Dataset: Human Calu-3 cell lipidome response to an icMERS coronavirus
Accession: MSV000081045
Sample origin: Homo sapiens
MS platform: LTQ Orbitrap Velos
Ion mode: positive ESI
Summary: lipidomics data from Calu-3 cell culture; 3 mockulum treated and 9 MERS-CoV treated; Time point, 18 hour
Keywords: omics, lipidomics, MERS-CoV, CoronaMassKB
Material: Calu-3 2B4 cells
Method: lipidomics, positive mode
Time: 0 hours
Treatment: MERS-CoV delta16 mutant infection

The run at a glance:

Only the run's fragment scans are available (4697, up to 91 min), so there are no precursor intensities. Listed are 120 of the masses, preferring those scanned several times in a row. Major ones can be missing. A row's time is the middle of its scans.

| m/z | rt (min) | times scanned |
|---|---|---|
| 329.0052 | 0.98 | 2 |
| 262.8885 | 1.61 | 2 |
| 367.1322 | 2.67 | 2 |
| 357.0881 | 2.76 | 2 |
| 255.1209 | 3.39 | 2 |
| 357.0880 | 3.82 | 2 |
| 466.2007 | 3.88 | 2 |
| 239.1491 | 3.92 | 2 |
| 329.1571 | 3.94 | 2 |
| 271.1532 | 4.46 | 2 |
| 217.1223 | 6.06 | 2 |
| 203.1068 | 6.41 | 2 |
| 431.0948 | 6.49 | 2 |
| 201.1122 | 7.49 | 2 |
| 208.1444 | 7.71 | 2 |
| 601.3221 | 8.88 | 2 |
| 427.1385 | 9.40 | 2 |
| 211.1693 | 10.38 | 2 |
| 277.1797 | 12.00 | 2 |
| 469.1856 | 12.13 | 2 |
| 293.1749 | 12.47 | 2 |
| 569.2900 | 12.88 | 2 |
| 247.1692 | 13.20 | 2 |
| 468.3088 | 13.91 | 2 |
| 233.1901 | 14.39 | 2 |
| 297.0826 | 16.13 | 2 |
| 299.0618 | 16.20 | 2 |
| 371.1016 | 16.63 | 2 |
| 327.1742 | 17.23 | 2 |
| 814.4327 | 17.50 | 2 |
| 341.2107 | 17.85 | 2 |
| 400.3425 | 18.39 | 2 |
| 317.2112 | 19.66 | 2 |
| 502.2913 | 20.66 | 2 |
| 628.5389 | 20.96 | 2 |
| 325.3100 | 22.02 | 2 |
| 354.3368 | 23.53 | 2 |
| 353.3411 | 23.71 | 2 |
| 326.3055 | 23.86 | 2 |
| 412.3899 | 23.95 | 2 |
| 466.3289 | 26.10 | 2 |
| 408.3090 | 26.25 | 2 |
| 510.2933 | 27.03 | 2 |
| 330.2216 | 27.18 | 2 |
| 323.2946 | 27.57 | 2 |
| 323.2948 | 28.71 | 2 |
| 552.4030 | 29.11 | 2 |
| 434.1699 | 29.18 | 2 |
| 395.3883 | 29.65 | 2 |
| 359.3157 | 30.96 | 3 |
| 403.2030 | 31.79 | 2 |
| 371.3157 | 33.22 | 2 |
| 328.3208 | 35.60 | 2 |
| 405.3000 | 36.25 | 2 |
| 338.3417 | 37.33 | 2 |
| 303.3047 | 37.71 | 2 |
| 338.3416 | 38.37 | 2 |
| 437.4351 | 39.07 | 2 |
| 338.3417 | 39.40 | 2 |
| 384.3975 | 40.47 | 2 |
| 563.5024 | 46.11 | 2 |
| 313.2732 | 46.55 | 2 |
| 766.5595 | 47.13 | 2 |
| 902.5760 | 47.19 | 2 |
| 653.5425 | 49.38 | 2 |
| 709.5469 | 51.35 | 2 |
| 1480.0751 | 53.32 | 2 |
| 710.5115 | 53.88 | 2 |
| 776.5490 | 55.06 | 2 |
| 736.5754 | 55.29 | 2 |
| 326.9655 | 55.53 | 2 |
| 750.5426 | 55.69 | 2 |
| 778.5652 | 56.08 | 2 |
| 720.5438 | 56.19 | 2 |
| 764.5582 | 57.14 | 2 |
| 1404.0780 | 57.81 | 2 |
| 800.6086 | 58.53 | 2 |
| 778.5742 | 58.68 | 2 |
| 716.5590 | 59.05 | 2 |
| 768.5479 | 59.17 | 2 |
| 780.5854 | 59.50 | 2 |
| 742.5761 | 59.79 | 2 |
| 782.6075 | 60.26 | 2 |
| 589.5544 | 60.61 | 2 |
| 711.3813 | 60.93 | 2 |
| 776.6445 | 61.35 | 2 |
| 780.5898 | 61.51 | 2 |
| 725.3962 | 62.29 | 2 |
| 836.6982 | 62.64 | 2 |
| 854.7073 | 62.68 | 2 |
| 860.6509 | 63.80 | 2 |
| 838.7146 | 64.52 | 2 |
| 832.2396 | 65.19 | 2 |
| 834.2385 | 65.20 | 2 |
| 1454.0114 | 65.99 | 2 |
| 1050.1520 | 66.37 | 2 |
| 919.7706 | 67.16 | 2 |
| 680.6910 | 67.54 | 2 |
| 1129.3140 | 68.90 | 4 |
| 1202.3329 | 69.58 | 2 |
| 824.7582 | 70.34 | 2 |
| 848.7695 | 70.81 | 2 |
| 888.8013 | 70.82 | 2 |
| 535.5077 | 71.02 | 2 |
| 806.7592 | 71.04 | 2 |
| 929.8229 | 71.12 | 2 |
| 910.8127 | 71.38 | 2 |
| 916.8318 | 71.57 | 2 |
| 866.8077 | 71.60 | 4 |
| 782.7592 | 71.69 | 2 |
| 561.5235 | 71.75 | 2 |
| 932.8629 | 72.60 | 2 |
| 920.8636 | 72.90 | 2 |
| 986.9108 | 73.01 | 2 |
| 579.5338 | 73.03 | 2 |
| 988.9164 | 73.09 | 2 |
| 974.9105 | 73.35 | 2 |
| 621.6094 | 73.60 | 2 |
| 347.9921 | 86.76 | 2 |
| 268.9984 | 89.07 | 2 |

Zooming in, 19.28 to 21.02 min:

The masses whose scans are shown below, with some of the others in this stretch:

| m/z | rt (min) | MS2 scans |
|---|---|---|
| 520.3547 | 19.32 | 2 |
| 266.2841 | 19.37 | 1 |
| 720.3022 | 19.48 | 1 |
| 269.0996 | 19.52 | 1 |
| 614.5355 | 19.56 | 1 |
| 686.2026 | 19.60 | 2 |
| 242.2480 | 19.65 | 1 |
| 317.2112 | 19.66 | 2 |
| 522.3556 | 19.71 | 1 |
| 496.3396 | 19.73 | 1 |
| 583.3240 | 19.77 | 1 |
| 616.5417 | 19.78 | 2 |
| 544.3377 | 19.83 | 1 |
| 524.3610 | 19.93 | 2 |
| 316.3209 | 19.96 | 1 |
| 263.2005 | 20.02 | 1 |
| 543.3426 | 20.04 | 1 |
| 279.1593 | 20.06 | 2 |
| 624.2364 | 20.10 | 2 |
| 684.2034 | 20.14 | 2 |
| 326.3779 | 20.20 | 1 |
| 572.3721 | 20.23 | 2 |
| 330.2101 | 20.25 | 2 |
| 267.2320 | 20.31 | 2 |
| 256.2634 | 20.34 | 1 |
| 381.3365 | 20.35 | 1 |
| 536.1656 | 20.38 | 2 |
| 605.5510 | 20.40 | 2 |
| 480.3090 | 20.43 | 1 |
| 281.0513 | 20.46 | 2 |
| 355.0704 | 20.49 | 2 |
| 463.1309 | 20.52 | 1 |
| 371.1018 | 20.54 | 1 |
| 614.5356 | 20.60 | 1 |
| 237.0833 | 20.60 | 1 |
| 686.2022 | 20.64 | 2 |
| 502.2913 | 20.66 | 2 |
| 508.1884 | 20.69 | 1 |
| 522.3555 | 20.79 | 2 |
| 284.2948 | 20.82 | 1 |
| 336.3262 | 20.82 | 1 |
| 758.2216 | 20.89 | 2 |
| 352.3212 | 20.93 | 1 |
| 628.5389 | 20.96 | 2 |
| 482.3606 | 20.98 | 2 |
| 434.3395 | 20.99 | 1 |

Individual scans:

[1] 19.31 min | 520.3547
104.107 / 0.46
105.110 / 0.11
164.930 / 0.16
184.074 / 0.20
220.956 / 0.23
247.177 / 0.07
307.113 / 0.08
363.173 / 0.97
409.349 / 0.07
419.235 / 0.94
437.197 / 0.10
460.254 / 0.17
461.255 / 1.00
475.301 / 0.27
Ion formula probably C30H51NO4P+. This scan alone may not settle the call.
Peak formulas, by exact mass: 419.235: C24H36O4P+ loss of C6H15N; 363.173: C20H28O4P+ loss of C10H23N; 184.074: C5H15NO4P+

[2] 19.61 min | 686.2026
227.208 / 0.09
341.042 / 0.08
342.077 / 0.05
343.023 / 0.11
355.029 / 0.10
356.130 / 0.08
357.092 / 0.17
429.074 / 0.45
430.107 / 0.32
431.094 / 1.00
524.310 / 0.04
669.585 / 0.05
Likely siloxane background ion. This scan alone may not settle the call.

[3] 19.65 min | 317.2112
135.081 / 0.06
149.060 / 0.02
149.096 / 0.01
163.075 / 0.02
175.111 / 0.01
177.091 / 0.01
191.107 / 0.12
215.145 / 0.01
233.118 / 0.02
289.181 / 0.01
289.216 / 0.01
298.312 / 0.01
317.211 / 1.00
Composition C20H29O3+; not identified further.
Peak formulas, by exact mass: 317.211: precursor; 289.216: C19H29O2+ loss of CO; 289.181: C18H25O3+ loss of C2H4; 233.118: C14H17O3+ loss of C6H12; 191.107: C12H15O2+ loss of C8H14O; 177.091: C11H13O2+ loss of C9H16O; 175.111: C12H15O+ loss of C8H14O2; 163.075: C10H11O2+ loss of C10H18O; 149.096: C10H13O+ loss of C10H16O2; 149.060: C9H9O2+ loss of C11H20O; 135.081: C9H11O+ loss of C11H18O2

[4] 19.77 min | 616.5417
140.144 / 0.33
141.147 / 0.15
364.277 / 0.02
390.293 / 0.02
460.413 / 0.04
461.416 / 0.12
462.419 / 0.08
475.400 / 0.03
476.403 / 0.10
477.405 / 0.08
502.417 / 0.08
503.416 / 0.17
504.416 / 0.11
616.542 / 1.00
Likely inorganic or metal-containing ion. This scan alone may not settle the call.

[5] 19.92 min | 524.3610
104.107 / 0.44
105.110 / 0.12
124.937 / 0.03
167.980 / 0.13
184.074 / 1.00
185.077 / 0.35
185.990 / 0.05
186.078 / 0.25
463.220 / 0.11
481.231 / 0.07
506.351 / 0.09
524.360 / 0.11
Ion formula probably C26H53NO7P+. What was isolated is the M+2 isotope of that ion.

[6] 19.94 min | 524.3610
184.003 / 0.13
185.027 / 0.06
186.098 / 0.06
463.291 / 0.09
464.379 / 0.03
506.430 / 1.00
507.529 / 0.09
Ion formula probably C26H53NO7P+. What was isolated is the M+2 isotope of that ion.

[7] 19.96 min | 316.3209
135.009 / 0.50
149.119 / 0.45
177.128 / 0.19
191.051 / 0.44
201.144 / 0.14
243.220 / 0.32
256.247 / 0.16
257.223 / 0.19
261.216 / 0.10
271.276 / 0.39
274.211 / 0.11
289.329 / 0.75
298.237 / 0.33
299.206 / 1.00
Ion formula probably C19H42NO2+.

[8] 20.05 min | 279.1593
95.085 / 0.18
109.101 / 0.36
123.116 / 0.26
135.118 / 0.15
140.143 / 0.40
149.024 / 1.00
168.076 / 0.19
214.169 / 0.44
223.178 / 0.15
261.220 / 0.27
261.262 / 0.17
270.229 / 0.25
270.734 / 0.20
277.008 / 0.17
Likely formula C16H22O4 ([M+H]+, ion C16H23O4+).

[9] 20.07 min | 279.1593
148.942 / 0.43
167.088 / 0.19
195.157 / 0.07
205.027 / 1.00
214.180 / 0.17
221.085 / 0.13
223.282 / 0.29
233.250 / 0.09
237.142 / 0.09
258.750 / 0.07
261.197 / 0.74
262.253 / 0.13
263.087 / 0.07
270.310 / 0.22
Composition C16H23O4+; not identified further. This scan alone may not settle the call. Much of the strong signal is not assigned to this ion.

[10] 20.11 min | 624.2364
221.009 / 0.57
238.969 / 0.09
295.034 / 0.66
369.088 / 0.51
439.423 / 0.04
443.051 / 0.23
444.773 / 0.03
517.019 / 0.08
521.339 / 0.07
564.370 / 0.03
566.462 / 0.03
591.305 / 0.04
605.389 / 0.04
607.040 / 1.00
Likely siloxane background ion. This scan alone may not settle the call.

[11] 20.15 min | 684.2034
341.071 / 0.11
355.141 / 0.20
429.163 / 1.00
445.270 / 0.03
Likely siloxane background ion. This scan alone may not settle the call.

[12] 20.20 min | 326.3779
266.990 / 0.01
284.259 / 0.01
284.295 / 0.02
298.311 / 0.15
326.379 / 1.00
Ion formula probably C22H48N+. This scan alone may not settle the call.

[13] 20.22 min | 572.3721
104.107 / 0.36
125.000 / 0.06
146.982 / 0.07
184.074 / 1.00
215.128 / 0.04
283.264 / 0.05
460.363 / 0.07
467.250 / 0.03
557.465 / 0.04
Tentatively the lipid LPC 22:4 (C30H54NO7P, [M+H]+).
Peak formulas, by exact mass: 283.264: C18H35O2+; 215.128: C11H19O4+; 184.074: C5H15NO4P+; 125.000: C2H6O4P+; 104.107: C5H14NO+

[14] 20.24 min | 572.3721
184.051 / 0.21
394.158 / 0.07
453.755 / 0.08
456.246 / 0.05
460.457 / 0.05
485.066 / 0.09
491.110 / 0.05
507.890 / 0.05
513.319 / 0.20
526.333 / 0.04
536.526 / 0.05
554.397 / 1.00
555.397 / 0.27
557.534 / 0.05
Composition C30H55NO7P+; not identified further. This scan alone may not settle the call. Much of the strong signal is not assigned to this ion.

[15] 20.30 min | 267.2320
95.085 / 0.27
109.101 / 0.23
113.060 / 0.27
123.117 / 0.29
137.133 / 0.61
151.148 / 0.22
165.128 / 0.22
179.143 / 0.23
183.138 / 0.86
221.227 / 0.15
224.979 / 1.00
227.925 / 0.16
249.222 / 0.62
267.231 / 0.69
Likely formula C17H30O2 ([M+H]+, ion C17H31O2+).
Peak formulas, by exact mass: 267.231: precursor; 249.222: C17H29O+ loss of H2O; 221.227: C16H29+ loss of CH2O2; 183.138: C11H19O2+ loss of C6H12; 179.143: C12H19O+ loss of C5H12O; 165.128: C11H17O+ loss of C6H14O; 151.148: C11H19+ loss of C6H12O2; 137.133: C10H17+ loss of C7H14O2; 123.117: C9H15+ loss of C8H16O2; 113.060: C6H9O2+ loss of C11H22; 109.101: C8H13+ loss of C9H18O2; 95.085: C7H11+ loss of C10H20O2
Possible structures for C17H30O2 [M+H]+ (probability): 4-dodecyl-2-methyl-2H-furan-5-one, CCCCCCCCCCCCC1=CC(C)OC1=O (0.22); Capensifuranone, CCCC(C)CC(C)CC(C)C1OC(=O)C(C)=C1C (0.07); 2-heptyl-4-hexyl-2H-furan-5-one, CCCCCCCC1C=C(CCCCCC)C(=O)O1 (0.06); not listed (0.65)

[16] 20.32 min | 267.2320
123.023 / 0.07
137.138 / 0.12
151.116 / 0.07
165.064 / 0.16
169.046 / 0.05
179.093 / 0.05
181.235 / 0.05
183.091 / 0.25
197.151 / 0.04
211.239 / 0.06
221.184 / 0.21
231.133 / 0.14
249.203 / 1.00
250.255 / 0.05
Ion formula probably C17H31O2+. Much of the strong signal is not assigned to this ion.

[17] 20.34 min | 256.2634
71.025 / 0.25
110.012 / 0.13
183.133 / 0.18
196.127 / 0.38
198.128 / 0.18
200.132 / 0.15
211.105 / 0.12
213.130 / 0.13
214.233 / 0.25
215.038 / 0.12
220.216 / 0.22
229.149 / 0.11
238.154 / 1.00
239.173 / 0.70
Ion formula probably C16H34NO+.

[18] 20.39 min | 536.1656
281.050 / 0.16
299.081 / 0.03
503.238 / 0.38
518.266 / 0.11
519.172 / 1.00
Likely siloxane background ion. This scan alone may not settle the call.

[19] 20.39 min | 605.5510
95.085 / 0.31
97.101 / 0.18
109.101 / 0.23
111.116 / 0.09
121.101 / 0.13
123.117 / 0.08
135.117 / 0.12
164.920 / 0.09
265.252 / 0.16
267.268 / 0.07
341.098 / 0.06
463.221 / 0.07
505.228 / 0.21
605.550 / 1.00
Likely formula C39H74O5 ([M+H-H2O]+, ion C39H73O4+). Likely class: Glycerolipids.
Peak formulas, by exact mass: 605.550: precursor; 267.268: C18H35O+; 265.252: C18H33O+; 135.117: C10H15+; 123.117: C9H15+; 121.101: C9H13+; 111.116: C8H15+; 109.101: C8H13+; 97.101: C7H13+; 95.085: C7H11+

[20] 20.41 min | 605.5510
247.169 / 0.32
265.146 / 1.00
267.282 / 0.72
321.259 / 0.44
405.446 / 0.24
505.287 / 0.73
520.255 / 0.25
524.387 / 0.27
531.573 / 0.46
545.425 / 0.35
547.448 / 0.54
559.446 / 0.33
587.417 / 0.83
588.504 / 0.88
Composition C39H73O4+; not identified further. This scan alone may not settle the call.

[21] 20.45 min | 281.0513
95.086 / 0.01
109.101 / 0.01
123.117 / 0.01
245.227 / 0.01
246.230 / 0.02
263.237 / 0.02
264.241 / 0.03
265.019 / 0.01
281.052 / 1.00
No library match. No confident formula.

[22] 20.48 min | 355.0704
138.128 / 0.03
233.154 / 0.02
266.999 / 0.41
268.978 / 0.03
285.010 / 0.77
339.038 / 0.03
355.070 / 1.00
Likely siloxane background ion.

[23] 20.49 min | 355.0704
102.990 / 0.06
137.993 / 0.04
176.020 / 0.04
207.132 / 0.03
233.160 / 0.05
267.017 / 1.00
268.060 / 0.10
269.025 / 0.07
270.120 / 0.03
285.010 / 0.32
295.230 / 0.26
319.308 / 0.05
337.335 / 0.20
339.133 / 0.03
Likely siloxane background ion. This scan alone may not settle the call.

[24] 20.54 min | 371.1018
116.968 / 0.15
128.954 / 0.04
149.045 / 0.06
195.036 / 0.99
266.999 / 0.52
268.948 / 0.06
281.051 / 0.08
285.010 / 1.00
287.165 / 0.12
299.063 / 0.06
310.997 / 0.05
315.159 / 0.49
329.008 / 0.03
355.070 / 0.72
Likely siloxane background ion.

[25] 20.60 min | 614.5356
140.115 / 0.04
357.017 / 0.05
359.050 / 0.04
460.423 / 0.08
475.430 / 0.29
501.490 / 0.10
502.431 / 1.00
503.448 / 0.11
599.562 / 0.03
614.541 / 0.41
Likely inorganic or metal-containing ion. This scan alone may not settle the call.

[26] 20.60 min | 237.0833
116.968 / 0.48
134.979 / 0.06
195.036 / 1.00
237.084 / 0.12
Likely inorganic or metal-containing ion.

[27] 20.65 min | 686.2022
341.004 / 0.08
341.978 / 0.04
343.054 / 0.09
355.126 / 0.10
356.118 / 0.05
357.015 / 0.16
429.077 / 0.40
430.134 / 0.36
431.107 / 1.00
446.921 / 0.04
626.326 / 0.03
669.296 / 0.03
Likely siloxane background ion. This scan alone may not settle the call.

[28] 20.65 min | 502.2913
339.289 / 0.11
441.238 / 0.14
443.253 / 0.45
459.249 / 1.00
Probably LPE 18:1, C23H46NO7P, as [M+Na]+.
Peak formulas, by exact mass: 459.249: C21H41NaO7P+ loss of C2H5N; 443.253: C21H41NaO6P+ loss of C2H5NO; 441.238: C21H39NaO6P+ loss of C2H7NO; 339.289: C21H39O3+ loss of C2H7NNaO4P

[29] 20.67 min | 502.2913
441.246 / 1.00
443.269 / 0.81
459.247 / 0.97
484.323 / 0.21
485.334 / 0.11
Ion formula probably C23H46NNaO7P+. This scan alone may not settle the call. Much of the strong signal is not assigned to this ion.

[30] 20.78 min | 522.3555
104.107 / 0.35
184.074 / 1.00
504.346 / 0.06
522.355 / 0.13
lysophosphatidylcholine; LPC 18:1; C26H52NO7P; [M+H]+.
Peak formulas, by exact mass: 522.355: precursor; 504.346: C26H51NO6P+ loss of H2O; 184.074: C5H15NO4P+; 104.107: C5H14NO+

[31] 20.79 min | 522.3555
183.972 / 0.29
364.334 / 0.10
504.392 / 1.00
Composition C26H53NO7P+; not identified further. This scan alone may not settle the call. Much of the strong signal is not assigned to this ion.

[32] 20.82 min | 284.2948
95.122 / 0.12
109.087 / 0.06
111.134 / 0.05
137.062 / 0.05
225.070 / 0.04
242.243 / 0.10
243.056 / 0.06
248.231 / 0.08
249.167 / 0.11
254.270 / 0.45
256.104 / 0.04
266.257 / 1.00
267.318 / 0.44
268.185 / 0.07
Ion formula probably C18H38NO+.

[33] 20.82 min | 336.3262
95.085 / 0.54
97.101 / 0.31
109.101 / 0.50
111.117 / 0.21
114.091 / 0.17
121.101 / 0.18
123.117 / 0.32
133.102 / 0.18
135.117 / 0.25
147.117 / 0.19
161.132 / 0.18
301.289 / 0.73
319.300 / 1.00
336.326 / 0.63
Tentatively the lipid FA 22:2 amide (C22H41NO, [M+H]+).
Peak formulas, by exact mass: 336.326: precursor; 319.300: C22H39O+ loss of NH3; 301.289: C22H37+ loss of H2O + NH3; 161.132: C12H17+; 147.117: C11H15+; 135.117: C10H15+; 133.102: C10H13+; 123.117: C9H15+; 121.101: C9H13+; 114.091: C6H12NO+; 111.117: C8H15+; 109.101: C8H13+; 97.101: C7H13+; 95.085: C7H11+

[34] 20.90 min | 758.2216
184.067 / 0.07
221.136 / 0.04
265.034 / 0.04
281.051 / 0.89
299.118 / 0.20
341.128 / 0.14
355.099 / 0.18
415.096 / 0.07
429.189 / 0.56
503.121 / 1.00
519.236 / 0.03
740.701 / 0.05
Likely siloxane background ion. This scan alone may not settle the call.

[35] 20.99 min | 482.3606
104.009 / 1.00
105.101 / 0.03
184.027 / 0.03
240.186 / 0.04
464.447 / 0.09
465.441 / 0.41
Composition C24H53NO6P+; not identified further. This scan alone may not settle the call.

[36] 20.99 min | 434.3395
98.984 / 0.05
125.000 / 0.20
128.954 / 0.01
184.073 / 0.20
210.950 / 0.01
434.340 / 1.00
Likely formula C23H48NO4P ([M+H]+, ion C23H49NO4P+).
Peak formulas, by exact mass: 434.340: precursor; 184.073: C5H15NO4P+; 125.000: C2H6O4P+; 98.984: H4O4P+

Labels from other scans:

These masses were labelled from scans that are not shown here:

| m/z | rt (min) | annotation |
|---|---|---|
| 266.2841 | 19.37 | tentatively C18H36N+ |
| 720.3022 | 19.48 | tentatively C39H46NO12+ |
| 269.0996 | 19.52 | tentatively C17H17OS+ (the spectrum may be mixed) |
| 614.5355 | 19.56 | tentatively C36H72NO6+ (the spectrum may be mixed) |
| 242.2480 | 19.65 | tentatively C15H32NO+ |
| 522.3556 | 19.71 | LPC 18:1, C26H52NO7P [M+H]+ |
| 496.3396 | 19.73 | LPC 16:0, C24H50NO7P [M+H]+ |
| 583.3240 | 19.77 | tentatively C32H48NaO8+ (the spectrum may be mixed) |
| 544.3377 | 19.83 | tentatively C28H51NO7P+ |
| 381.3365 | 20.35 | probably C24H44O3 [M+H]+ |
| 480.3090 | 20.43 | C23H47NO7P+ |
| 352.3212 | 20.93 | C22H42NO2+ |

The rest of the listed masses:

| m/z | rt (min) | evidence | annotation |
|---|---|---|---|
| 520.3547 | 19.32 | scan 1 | tentatively C30H51NO4P+ |
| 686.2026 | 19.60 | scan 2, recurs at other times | probably a siloxane background ion (perhaps background, or a peak's tail) |
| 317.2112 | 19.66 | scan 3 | C20H29O3+ |
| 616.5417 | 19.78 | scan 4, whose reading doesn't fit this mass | unknown |
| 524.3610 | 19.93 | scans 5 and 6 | perhaps an isotope peak of C26H53NO7P+ |
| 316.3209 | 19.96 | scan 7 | tentatively C19H42NO2+ |
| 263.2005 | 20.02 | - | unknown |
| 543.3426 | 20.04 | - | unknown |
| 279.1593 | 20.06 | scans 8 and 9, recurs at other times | probably C16H22O4 [M+H]+ (perhaps background, or a peak's tail) |
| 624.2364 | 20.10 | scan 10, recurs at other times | probably a siloxane background ion (perhaps background, or a peak's tail) |
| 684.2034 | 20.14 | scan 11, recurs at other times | probably a siloxane background ion (perhaps background, or a peak's tail) |
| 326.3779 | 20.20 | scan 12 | tentatively C22H48N+ |
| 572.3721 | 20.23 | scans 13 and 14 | tentatively LPC 22:4, C30H54NO7P [M+H]+ |
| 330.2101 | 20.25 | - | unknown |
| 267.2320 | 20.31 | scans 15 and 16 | probably C17H30O2 [M+H]+ |
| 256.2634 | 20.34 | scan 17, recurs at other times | tentatively C16H34NO+ (perhaps background, or a peak's tail) |
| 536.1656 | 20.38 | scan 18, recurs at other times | probably a siloxane background ion (perhaps background, or a peak's tail) |
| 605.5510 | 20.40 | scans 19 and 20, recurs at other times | probably C39H74O5 [M+H-H2O]+ (perhaps background, or a peak's tail) |
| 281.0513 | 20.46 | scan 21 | unknown |
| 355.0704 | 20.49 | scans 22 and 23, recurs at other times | probably a siloxane background ion (perhaps background, or a peak's tail) |
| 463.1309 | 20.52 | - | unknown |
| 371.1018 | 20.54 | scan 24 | probably a siloxane background ion |
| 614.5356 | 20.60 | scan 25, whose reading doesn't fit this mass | unknown |
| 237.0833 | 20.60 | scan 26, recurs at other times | probably an inorganic or metal-containing ion (perhaps background, or a peak's tail) |
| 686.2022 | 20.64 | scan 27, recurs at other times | probably a siloxane background ion (perhaps background, or a peak's tail) |
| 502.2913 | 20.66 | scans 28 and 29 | likely LPE 18:1, C23H46NO7P [M+Na]+ |
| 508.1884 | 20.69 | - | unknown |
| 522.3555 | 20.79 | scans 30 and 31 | LPC 18:1, C26H52NO7P [M+H]+ |
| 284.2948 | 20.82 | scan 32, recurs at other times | tentatively C18H38NO+ (perhaps background, or a peak's tail) |
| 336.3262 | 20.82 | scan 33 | tentatively FA 22:2 amide, C22H41NO [M+H]+, usually a lab contaminant |
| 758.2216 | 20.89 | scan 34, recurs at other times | probably a siloxane background ion (perhaps background, or a peak's tail) |
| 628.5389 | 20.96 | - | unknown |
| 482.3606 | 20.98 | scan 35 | probably C24H53NO6P+ |
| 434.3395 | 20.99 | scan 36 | probably C23H48NO4P [M+H]+ |